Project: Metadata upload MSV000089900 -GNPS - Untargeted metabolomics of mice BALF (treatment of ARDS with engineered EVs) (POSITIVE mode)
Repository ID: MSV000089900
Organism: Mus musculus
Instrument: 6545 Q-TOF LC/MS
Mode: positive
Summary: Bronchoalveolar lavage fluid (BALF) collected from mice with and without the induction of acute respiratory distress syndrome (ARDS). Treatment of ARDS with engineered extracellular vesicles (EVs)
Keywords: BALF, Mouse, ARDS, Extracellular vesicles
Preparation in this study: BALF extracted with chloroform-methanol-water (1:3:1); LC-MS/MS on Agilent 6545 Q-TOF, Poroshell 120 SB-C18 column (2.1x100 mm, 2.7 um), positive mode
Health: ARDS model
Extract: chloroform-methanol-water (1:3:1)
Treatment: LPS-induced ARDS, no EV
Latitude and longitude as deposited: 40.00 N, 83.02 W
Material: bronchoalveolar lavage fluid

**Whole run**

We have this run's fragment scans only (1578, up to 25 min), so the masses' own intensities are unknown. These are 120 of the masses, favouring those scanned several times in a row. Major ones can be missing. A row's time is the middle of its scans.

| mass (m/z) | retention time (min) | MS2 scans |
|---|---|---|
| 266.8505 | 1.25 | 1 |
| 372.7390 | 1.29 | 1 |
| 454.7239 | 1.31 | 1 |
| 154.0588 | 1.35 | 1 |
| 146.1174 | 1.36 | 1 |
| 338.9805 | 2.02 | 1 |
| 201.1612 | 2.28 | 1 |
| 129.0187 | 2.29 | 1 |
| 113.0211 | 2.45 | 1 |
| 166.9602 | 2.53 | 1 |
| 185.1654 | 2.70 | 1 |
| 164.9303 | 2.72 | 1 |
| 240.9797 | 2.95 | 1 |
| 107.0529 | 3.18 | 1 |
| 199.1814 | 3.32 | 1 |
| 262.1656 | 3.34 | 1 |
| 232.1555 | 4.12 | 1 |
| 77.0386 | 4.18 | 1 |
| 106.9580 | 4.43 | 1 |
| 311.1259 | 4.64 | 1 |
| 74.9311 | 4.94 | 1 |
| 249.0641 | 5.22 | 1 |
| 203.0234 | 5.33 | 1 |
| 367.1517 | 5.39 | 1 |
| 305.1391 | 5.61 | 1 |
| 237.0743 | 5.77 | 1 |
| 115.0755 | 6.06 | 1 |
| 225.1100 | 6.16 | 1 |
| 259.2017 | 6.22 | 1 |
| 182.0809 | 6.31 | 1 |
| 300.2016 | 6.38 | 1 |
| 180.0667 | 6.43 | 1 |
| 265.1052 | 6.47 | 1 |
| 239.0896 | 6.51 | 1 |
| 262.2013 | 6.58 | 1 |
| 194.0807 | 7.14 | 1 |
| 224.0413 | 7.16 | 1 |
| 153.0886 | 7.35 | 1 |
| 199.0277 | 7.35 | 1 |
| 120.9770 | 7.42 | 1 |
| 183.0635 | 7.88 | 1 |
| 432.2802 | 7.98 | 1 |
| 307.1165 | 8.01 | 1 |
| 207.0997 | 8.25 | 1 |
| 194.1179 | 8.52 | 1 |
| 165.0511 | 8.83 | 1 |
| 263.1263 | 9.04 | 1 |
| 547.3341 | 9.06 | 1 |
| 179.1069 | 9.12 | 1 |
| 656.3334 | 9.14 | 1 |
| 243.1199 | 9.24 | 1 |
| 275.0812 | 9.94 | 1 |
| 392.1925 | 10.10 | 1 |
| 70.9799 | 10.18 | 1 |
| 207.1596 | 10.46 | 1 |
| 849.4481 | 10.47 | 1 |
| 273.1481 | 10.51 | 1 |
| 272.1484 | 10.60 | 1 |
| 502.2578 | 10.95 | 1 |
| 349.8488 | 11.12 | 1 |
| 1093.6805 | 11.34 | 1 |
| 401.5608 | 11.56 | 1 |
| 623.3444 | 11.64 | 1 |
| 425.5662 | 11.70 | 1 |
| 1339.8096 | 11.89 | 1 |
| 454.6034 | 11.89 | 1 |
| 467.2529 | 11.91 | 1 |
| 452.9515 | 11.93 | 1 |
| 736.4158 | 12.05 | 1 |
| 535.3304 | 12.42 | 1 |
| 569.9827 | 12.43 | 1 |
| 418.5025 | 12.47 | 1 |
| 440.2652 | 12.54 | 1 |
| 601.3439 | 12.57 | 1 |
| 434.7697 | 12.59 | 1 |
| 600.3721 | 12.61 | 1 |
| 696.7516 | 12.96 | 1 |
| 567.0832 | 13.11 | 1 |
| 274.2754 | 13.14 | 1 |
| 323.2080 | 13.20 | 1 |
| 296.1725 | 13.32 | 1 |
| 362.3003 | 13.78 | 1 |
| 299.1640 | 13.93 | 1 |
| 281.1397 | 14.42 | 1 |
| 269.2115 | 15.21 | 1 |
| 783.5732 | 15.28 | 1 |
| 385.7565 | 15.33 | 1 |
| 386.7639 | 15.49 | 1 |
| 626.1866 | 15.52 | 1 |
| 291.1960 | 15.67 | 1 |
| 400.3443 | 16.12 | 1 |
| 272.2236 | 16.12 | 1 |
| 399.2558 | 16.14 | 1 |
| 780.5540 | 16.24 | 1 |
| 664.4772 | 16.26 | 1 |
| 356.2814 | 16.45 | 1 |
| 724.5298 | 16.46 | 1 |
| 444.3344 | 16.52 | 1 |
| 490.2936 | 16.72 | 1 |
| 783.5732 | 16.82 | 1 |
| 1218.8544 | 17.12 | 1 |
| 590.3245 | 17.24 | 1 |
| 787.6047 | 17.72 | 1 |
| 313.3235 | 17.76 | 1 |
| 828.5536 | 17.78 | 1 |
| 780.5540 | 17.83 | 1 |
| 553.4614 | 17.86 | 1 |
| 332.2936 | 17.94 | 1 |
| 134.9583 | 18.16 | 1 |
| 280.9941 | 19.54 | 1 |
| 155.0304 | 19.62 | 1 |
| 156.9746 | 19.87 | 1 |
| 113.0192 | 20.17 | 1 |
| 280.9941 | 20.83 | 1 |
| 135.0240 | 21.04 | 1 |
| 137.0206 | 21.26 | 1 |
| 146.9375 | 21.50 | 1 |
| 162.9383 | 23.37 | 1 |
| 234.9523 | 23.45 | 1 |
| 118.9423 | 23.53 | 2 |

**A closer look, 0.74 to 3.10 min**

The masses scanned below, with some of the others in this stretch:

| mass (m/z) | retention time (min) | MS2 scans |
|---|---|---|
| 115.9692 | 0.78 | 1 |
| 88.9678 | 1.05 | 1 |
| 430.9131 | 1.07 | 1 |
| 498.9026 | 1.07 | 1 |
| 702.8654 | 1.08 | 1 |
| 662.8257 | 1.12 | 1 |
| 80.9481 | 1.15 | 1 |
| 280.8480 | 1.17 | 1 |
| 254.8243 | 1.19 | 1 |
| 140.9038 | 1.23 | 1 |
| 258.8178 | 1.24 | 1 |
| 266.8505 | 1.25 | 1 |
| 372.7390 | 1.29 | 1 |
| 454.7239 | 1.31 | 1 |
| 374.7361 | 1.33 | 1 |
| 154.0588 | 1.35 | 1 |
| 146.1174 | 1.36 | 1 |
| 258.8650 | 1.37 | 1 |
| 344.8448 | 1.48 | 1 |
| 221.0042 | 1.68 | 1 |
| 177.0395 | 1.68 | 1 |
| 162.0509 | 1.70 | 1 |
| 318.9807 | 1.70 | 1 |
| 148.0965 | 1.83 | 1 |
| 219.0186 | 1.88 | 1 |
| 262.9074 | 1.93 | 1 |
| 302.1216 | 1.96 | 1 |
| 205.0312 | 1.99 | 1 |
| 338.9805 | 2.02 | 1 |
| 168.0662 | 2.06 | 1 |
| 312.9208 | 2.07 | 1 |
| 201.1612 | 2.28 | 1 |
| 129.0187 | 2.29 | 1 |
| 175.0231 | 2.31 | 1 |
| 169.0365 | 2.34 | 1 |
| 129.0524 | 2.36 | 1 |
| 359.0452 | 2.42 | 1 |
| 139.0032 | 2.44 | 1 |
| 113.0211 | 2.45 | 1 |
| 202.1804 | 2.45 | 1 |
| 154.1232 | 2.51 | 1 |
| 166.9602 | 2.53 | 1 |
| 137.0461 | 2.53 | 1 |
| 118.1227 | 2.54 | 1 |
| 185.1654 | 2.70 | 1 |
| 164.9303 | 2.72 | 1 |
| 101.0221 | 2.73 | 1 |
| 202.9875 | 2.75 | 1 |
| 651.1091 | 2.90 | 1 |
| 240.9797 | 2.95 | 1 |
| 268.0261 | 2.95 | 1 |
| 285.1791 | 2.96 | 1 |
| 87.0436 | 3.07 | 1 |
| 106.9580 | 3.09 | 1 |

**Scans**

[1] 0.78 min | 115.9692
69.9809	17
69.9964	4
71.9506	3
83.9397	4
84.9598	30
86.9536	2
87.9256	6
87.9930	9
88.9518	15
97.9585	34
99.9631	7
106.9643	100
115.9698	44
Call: Likely inorganic or metal-containing ion. (p = 0.80)

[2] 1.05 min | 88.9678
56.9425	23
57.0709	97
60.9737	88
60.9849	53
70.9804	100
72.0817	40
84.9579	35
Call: Likely inorganic or metal-containing ion. A better scan would help confirm this. (p = 0.77)

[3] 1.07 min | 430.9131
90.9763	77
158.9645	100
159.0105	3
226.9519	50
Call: Likely salt cluster ion. (p = 0.80)

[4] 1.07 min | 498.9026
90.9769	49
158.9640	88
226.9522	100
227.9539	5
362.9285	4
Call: Likely salt cluster ion. (p = 0.96)

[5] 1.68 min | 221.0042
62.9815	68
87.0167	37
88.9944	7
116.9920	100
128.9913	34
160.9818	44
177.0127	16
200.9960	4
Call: Neutral losses: CO2 to 177.0127, C2H4O2 to 160.9818.

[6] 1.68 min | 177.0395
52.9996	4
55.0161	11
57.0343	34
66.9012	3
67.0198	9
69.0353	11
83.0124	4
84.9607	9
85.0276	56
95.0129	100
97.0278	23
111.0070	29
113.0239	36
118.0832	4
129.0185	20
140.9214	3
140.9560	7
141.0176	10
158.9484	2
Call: Ascorbic acid, C6H8O6, [M+H]+, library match (level 2). SMILES O=C1OC(C(O)CO)C(O)=C1O The spectrum does not separate it from OCC(O)c1oc(O)c(O)c1O.
Fragment ions:
141.0176 C6H5O4+ loss of 2 H2O
129.0185 C5H5O4+ loss of CH4O2
113.0239 C5H5O3+ loss of CH2O2 + H2O
111.0070 C5H3O3+
97.0278 C5H5O2+ loss of CH4O4
95.0129 C5H3O2+
85.0276 C4H5O2+ loss of C2H4O4
83.0124 C4H3O2+ loss of C2H6O4
69.0353 C4H5O+
67.0198 C4H3O+
57.0343 C3H5O+
55.0161 C3H3O+

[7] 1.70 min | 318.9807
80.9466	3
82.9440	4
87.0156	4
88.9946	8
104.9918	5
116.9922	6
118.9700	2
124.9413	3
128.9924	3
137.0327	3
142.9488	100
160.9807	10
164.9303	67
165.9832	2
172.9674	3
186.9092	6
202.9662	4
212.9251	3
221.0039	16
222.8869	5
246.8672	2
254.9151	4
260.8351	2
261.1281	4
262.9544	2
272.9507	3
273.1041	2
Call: Likely inorganic or metal-containing ion. (p = 0.80)

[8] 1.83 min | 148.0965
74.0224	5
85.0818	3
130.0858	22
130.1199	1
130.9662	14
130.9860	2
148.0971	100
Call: Ion formula C6H14NO3+; adduct and structure open. (p = 1.00).
Fragment ions:
148.0971 precursor
130.0858 C6H12NO2+ loss of H2O
74.0224 C2H4NO2+ loss of C4H10O

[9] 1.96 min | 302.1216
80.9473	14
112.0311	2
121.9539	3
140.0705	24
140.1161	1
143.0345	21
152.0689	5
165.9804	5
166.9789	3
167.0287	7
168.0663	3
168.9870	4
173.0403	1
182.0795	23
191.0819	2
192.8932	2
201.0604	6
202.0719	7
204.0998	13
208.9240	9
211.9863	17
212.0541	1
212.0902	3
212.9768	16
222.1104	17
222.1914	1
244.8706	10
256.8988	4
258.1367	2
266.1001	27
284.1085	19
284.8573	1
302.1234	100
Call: C11H21NNaO7+; most likely C11H21NO7 as [M+Na]+. No structure assigned. (p = 0.91).
Structure candidates for C11H21NO7 [M+Na]+, most likely first:
CC(C)C(NC(C=O)C(O)C(O)C(O)CO)C(=O)O: 0.12
N-(1-deoxy-fructopyranos-1-yl)-valine betaine, CC(C)C(NCC1(O)OCC(O)C(O)C1O)C(=O)O: 0.05
other: 0.83
Fragment ions:
302.1234 precursor
284.1085 C11H19NNaO6+ loss of H2O
222.1104 C10H17NNaO3+ loss of CH4O4
202.0719 C8H12NO5+
173.0403 C5H10NaO5+
168.0663 C8H10NO3+
143.0345 C6H7O4+
140.0705 C7H10NO2+

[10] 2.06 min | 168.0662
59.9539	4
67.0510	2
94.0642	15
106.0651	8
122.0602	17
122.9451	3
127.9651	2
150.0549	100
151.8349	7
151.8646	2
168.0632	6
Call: C8H10NO3+; most likely C8H9NO3 as [M+H]+. No structure assigned. (p = 0.99).
Structure candidates for C8H9NO3 [M+H]+, most likely first:
Pyridoxal, Cc1ncc(CO)c(C=O)c1O: 0.15
other: 0.85
Fragment ions:
150.0549 C8H8NO2+ loss of H2O
122.0602 C7H8NO+ loss of CH2O2
106.0651 C7H8N+ loss of CH2O3
94.0642 C6H8N+ loss of C2H2O3

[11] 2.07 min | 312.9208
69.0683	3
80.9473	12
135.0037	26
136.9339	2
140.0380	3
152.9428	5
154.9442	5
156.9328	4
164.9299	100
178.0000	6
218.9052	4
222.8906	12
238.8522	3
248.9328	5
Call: Likely inorganic or metal-containing ion. (p = 0.80)

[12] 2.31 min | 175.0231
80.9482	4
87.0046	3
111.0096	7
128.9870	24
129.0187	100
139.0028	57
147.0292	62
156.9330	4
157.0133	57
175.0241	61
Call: Ion formula C6H7O6+; adduct and structure open. (p = 1.00).
Fragment ions:
175.0241 precursor
157.0133 C6H5O5+ loss of H2O
147.0292 C5H7O5+ loss of CO
129.0187 C5H5O4+ loss of CH2O2
111.0096 C5H3O3+ loss of CH2O2 + H2O

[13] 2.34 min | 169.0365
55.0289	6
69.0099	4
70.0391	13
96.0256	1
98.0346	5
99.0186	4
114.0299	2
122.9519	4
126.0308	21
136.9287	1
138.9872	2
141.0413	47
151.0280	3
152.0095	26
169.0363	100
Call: [M+H]+, C5H4N4O3, O=c1[nH]c(=O)c2[nH]c(=O)[nH]c2[nH]1, Uric acid [level 2].
Fragment ions:
169.0363 precursor
141.0413 C4H5N4O2+ loss of CO
126.0308 C4H4N3O2+ loss of HNCO
98.0346 C3H4N3O+ loss of C2HNO2

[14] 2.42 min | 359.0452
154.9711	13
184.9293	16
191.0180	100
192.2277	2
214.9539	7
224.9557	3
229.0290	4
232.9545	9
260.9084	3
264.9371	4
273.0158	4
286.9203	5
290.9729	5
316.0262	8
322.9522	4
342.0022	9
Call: Elutes with scan 13, and together they fit one molecule, C5H4N4O3, as [M+H]+ there and [2M+Na]+ here. [2M+Na]+ of C5H4N4O3, probably Uric acid, O=c1[nH]c(=O)c2[nH]c(O)nc2[nH]1. Another ion of the same compound would help confirm this. (p = 0.83).
Fragment ions:
154.9711 C2N2NaO5+

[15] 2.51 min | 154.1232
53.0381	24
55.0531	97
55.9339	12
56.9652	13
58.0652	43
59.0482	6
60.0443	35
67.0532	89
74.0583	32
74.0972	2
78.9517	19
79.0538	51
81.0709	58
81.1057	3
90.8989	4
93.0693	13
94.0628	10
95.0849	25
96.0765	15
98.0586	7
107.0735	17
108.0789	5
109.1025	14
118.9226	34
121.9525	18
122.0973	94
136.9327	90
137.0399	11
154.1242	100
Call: Ion formula C9H16NO+; adduct and structure open. (p = 0.94).
Fragment ions:
154.1242 precursor
122.0973 C8H12N+ loss of CH4O
109.1025 C8H13+ loss of CH3NO
98.0586 C5H8NO+ loss of C4H8
95.0849 C7H11+ loss of C2H5NO
93.0693 C7H9+ loss of C2H7NO
81.0709 C6H9+ loss of C3H7NO
79.0538 C6H7+ loss of C3H9NO
74.0583 C3H8NO+ loss of C6H8
67.0532 C5H7+ loss of C4H9NO
60.0443 C2H6NO+ loss of C7H10
59.0482 C3H7O+ loss of C6H9N
58.0652 C3H8N+ loss of C6H8O
55.0531 C4H7+ loss of C5H9NO
53.0381 C4H5+

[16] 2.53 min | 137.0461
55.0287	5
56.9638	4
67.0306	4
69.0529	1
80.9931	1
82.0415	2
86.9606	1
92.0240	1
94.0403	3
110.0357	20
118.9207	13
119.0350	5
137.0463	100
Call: C5H5N4O+; most likely C5H4N4O as [M+H]+. No structure assigned. (p = 0.96). Likely class: Imidazopyrimidines.
Structure candidates for C5H4N4O [M+H]+, most likely first:
Hypoxanthine, Oc1ncnc2nc[nH]c12: 0.24
Allopurinol, Oc1ncnc2n[nH]cc12: 0.16
3H-[1,2,4]triazolo[1,5-c]pyrimidin-7-one, O=c1cc2nc[nH]n2cn1: 0.08
8H-purin-2-ol, Oc1ncc2c(n1)=NCN=2: 0.07
other: 0.45
Fragment ions:
137.0463 precursor
119.0350 C5H3N4+ loss of H2O
110.0357 C4H4N3O+ loss of HCN
94.0403 C4H4N3+ loss of HNCO
82.0415 C3H4N3+ loss of C2HNO
67.0306 C3H3N2+ loss of C2H2N2O
55.0287 C2H3N2+ loss of C3H2N2O

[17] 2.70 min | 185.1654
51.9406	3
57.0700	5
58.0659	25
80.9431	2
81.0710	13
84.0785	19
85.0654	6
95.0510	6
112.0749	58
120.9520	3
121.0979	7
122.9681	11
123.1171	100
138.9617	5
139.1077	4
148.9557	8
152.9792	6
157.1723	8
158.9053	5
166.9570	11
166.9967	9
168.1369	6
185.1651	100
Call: Ion formula C10H21N2O+; adduct and structure open. (p = 1.00).
Fragment ions:
185.1651 precursor
168.1369 C10H18NO+ loss of NH3
123.1171 C9H15+ loss of CH6N2O
112.0749 C6H10NO+ loss of C4H11N
95.0510 C6H7O+
85.0654 C5H9O+
81.0710 C6H9+
58.0659 C3H8N+
57.0700 C4H9+

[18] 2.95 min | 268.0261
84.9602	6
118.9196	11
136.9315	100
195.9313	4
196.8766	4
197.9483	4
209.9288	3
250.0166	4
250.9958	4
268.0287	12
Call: Candidate ion formulas, none certain: C6H15KNO6S+, score 0.54. If right, neutral C6H15NO6S, [M+K]+. Assuming C6H15KNO6S+: assigned product ions: 197.9483 CH5KNO6S+, 195.9313 CH3KNO6S+, 118.9196 KO3S+.

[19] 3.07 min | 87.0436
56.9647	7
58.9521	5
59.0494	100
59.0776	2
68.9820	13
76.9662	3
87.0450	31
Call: Best ion formula, uncertain: C4H7O2+. (p = 0.51).
Structure candidates for C4H6O2 [M+H]+, most likely first:
3,3-dimethyloxiran-2-one, CC1(C)OC1=O: 0.20
CC(=O)C(C)=O: 0.05
other: 0.75
Fragment ions:
87.0450 precursor
59.0494 C3H7O+ loss of CO

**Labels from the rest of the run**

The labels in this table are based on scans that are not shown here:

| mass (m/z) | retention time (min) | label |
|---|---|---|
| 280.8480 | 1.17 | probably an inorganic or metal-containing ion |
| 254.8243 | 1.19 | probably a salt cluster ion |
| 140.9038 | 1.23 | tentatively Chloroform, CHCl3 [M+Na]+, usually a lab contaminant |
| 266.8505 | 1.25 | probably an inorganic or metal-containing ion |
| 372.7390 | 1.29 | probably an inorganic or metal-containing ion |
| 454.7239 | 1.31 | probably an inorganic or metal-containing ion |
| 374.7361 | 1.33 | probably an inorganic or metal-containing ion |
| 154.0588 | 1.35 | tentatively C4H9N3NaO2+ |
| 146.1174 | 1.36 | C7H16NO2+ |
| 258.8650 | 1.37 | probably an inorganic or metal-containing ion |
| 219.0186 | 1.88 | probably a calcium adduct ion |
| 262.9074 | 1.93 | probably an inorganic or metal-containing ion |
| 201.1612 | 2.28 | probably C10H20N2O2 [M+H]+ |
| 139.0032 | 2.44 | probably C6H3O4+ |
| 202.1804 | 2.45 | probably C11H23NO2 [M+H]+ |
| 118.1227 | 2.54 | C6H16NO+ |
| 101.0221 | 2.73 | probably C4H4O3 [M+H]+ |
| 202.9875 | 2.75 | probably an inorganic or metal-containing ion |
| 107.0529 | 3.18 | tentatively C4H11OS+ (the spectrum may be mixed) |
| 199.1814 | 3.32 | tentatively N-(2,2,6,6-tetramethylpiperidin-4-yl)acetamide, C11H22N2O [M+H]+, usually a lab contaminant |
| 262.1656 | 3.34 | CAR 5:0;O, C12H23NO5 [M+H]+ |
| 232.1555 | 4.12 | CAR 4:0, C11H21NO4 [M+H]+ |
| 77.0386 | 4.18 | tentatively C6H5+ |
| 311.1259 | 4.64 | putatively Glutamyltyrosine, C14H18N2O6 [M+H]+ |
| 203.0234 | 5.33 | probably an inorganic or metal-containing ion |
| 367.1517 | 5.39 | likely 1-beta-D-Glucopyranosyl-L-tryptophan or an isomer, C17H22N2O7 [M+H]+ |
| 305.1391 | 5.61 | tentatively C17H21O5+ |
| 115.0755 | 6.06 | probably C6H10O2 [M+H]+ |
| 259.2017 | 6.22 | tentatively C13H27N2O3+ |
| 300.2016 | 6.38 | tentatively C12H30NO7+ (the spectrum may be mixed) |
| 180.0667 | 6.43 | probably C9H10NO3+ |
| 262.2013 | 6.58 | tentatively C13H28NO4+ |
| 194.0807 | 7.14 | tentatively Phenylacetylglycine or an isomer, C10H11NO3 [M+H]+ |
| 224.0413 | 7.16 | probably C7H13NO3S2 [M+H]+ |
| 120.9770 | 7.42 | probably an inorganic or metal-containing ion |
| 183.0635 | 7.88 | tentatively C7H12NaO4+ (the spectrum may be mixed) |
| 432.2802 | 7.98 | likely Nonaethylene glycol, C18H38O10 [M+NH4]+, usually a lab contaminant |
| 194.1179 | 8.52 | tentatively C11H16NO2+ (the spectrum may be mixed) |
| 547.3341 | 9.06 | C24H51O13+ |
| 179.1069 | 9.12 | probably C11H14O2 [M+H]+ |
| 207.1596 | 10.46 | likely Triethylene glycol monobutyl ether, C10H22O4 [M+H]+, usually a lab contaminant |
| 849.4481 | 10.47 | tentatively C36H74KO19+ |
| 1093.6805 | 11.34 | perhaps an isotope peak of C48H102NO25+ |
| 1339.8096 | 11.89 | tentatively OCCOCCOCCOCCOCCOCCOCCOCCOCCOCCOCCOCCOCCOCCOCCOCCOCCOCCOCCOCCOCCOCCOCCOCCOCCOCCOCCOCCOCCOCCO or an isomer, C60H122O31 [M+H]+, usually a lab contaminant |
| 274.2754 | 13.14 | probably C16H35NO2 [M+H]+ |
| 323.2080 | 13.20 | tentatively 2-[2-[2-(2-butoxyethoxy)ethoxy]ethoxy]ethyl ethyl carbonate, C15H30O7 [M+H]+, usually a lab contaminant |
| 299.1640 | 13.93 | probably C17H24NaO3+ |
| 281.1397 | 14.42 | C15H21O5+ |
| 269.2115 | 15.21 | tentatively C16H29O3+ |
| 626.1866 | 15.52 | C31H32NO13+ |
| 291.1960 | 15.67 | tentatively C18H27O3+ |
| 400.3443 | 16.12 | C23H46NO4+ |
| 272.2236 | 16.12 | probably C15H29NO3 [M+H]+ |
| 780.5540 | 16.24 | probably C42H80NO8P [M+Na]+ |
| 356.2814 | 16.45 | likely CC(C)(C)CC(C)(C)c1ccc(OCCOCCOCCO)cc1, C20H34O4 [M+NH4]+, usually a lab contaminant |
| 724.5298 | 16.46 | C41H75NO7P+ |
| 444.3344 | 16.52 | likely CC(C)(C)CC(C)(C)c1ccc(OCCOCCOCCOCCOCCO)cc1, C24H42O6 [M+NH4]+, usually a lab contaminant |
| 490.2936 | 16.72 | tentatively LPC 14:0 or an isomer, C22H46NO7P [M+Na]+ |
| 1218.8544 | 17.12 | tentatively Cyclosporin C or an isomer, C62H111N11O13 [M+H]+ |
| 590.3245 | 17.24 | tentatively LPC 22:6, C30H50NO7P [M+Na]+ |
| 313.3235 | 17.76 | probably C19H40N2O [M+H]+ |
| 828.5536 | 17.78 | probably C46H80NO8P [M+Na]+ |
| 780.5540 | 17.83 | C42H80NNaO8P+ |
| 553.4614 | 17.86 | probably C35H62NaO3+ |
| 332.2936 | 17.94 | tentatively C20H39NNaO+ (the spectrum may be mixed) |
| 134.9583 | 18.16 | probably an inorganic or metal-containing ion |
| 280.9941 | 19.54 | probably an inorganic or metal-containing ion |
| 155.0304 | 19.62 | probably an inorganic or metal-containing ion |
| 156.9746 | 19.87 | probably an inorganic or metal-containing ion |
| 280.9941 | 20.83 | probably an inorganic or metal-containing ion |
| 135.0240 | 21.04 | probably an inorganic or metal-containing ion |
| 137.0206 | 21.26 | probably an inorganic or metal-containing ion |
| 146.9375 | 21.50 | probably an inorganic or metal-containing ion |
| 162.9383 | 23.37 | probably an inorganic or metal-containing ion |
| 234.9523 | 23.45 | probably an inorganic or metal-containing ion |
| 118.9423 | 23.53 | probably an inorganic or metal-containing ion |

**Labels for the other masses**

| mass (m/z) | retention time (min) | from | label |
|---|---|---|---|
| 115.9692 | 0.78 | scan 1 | probably an inorganic or metal-containing ion |
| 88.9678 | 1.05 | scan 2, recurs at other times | probably an inorganic or metal-containing ion (perhaps background, or a peak's tail) |
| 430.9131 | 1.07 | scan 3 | probably a salt cluster ion |
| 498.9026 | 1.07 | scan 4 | probably a salt cluster ion |
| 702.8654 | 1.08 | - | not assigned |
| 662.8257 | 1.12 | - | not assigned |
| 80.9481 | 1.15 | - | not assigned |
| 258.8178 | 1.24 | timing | probably [2M+Na]+ of the molecule that gives 140.9038 (tentatively Chloroform), usually a lab contaminant |
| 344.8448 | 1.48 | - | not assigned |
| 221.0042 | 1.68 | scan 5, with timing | probably [M+2Na-H]+ of the molecule that gives 177.0395 (putatively Ascorbic acid or an isomer) |
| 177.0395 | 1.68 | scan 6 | putatively Ascorbic acid or an isomer, C6H8O6 [M+H]+ |
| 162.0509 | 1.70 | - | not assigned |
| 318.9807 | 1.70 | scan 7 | probably an inorganic or metal-containing ion |
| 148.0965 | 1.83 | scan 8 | C6H14NO3+ |
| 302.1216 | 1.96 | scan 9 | probably C11H21NO7 [M+Na]+ |
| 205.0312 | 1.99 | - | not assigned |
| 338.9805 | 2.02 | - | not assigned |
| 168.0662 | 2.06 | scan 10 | probably C8H9NO3 [M+H]+ |
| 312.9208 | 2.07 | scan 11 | probably an inorganic or metal-containing ion |
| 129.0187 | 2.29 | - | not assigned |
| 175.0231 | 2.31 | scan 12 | C6H7O6+ |
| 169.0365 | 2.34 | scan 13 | putatively Uric acid, C5H4N4O3 [M+H]+ |
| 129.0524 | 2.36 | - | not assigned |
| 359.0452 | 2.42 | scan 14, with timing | probably [2M+Na]+ of the molecule that gives 169.0365 (putatively Uric acid) |
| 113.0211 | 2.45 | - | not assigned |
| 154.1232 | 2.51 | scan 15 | C9H16NO+ |
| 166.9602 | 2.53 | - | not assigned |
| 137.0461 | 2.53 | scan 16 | probably C5H4N4O [M+H]+ |
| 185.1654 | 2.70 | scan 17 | C10H21N2O+ |
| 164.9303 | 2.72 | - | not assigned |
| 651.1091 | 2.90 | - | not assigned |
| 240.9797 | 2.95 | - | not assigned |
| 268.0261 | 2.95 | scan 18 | not assigned |
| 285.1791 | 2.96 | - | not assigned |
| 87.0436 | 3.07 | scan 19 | tentatively C4H7O2+ |
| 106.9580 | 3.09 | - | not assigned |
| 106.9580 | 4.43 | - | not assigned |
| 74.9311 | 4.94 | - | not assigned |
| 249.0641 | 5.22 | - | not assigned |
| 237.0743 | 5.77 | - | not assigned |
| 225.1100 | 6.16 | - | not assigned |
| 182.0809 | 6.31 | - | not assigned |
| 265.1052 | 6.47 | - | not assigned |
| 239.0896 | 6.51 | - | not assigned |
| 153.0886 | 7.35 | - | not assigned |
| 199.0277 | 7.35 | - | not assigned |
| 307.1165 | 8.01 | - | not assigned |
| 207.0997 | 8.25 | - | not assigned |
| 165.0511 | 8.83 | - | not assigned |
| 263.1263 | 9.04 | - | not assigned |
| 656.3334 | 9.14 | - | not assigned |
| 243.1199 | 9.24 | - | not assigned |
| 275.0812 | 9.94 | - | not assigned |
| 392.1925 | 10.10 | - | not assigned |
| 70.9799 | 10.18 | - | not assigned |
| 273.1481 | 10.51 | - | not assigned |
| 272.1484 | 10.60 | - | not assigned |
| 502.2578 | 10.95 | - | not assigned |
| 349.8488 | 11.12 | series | probably a PEG-type polymer or detergent, one of a series with steps of C2H4O |
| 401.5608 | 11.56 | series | probably a PEG-type polymer or detergent, one of a series with steps of C2H4O |
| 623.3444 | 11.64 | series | probably a PEG-type polymer or detergent, one of a series with steps of C2H4O |
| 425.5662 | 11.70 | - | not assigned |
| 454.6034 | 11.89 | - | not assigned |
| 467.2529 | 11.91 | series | probably a PEG-type polymer or detergent, one of a series with steps of C2H4O |
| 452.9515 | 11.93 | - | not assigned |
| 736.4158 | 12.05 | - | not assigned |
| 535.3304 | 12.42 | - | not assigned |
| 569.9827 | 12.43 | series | probably a PEG-type polymer or detergent, one of a series with steps of C2H4O |
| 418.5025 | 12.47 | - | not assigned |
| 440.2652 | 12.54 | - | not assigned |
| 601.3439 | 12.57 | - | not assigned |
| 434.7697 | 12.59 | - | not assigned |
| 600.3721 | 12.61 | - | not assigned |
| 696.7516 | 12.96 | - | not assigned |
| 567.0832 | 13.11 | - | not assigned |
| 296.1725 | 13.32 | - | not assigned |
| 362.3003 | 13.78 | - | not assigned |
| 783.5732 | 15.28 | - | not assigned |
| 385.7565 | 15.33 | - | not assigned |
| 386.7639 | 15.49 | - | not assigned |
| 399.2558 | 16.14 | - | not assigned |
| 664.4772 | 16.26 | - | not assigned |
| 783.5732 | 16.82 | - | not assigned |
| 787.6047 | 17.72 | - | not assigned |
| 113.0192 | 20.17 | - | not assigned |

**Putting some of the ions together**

- At 1.23 min, 2 masses probably come from one molecule, tentatively Chloroform (CHCl3), usually a lab contaminant: 140.9038 [M+Na]+ and 258.8178 [2M+Na]+.
- At 1.68 min, 2 masses probably come from one molecule, putatively Ascorbic acid or an isomer (C6H8O6): 177.0395 [M+H]+ and 221.0042 [M+2Na-H]+.
- At 2.34 min, 2 masses probably come from one molecule, putatively Uric acid (C5H4N4O3): 169.0365 [M+H]+ and 359.0452 [2M+Na]+.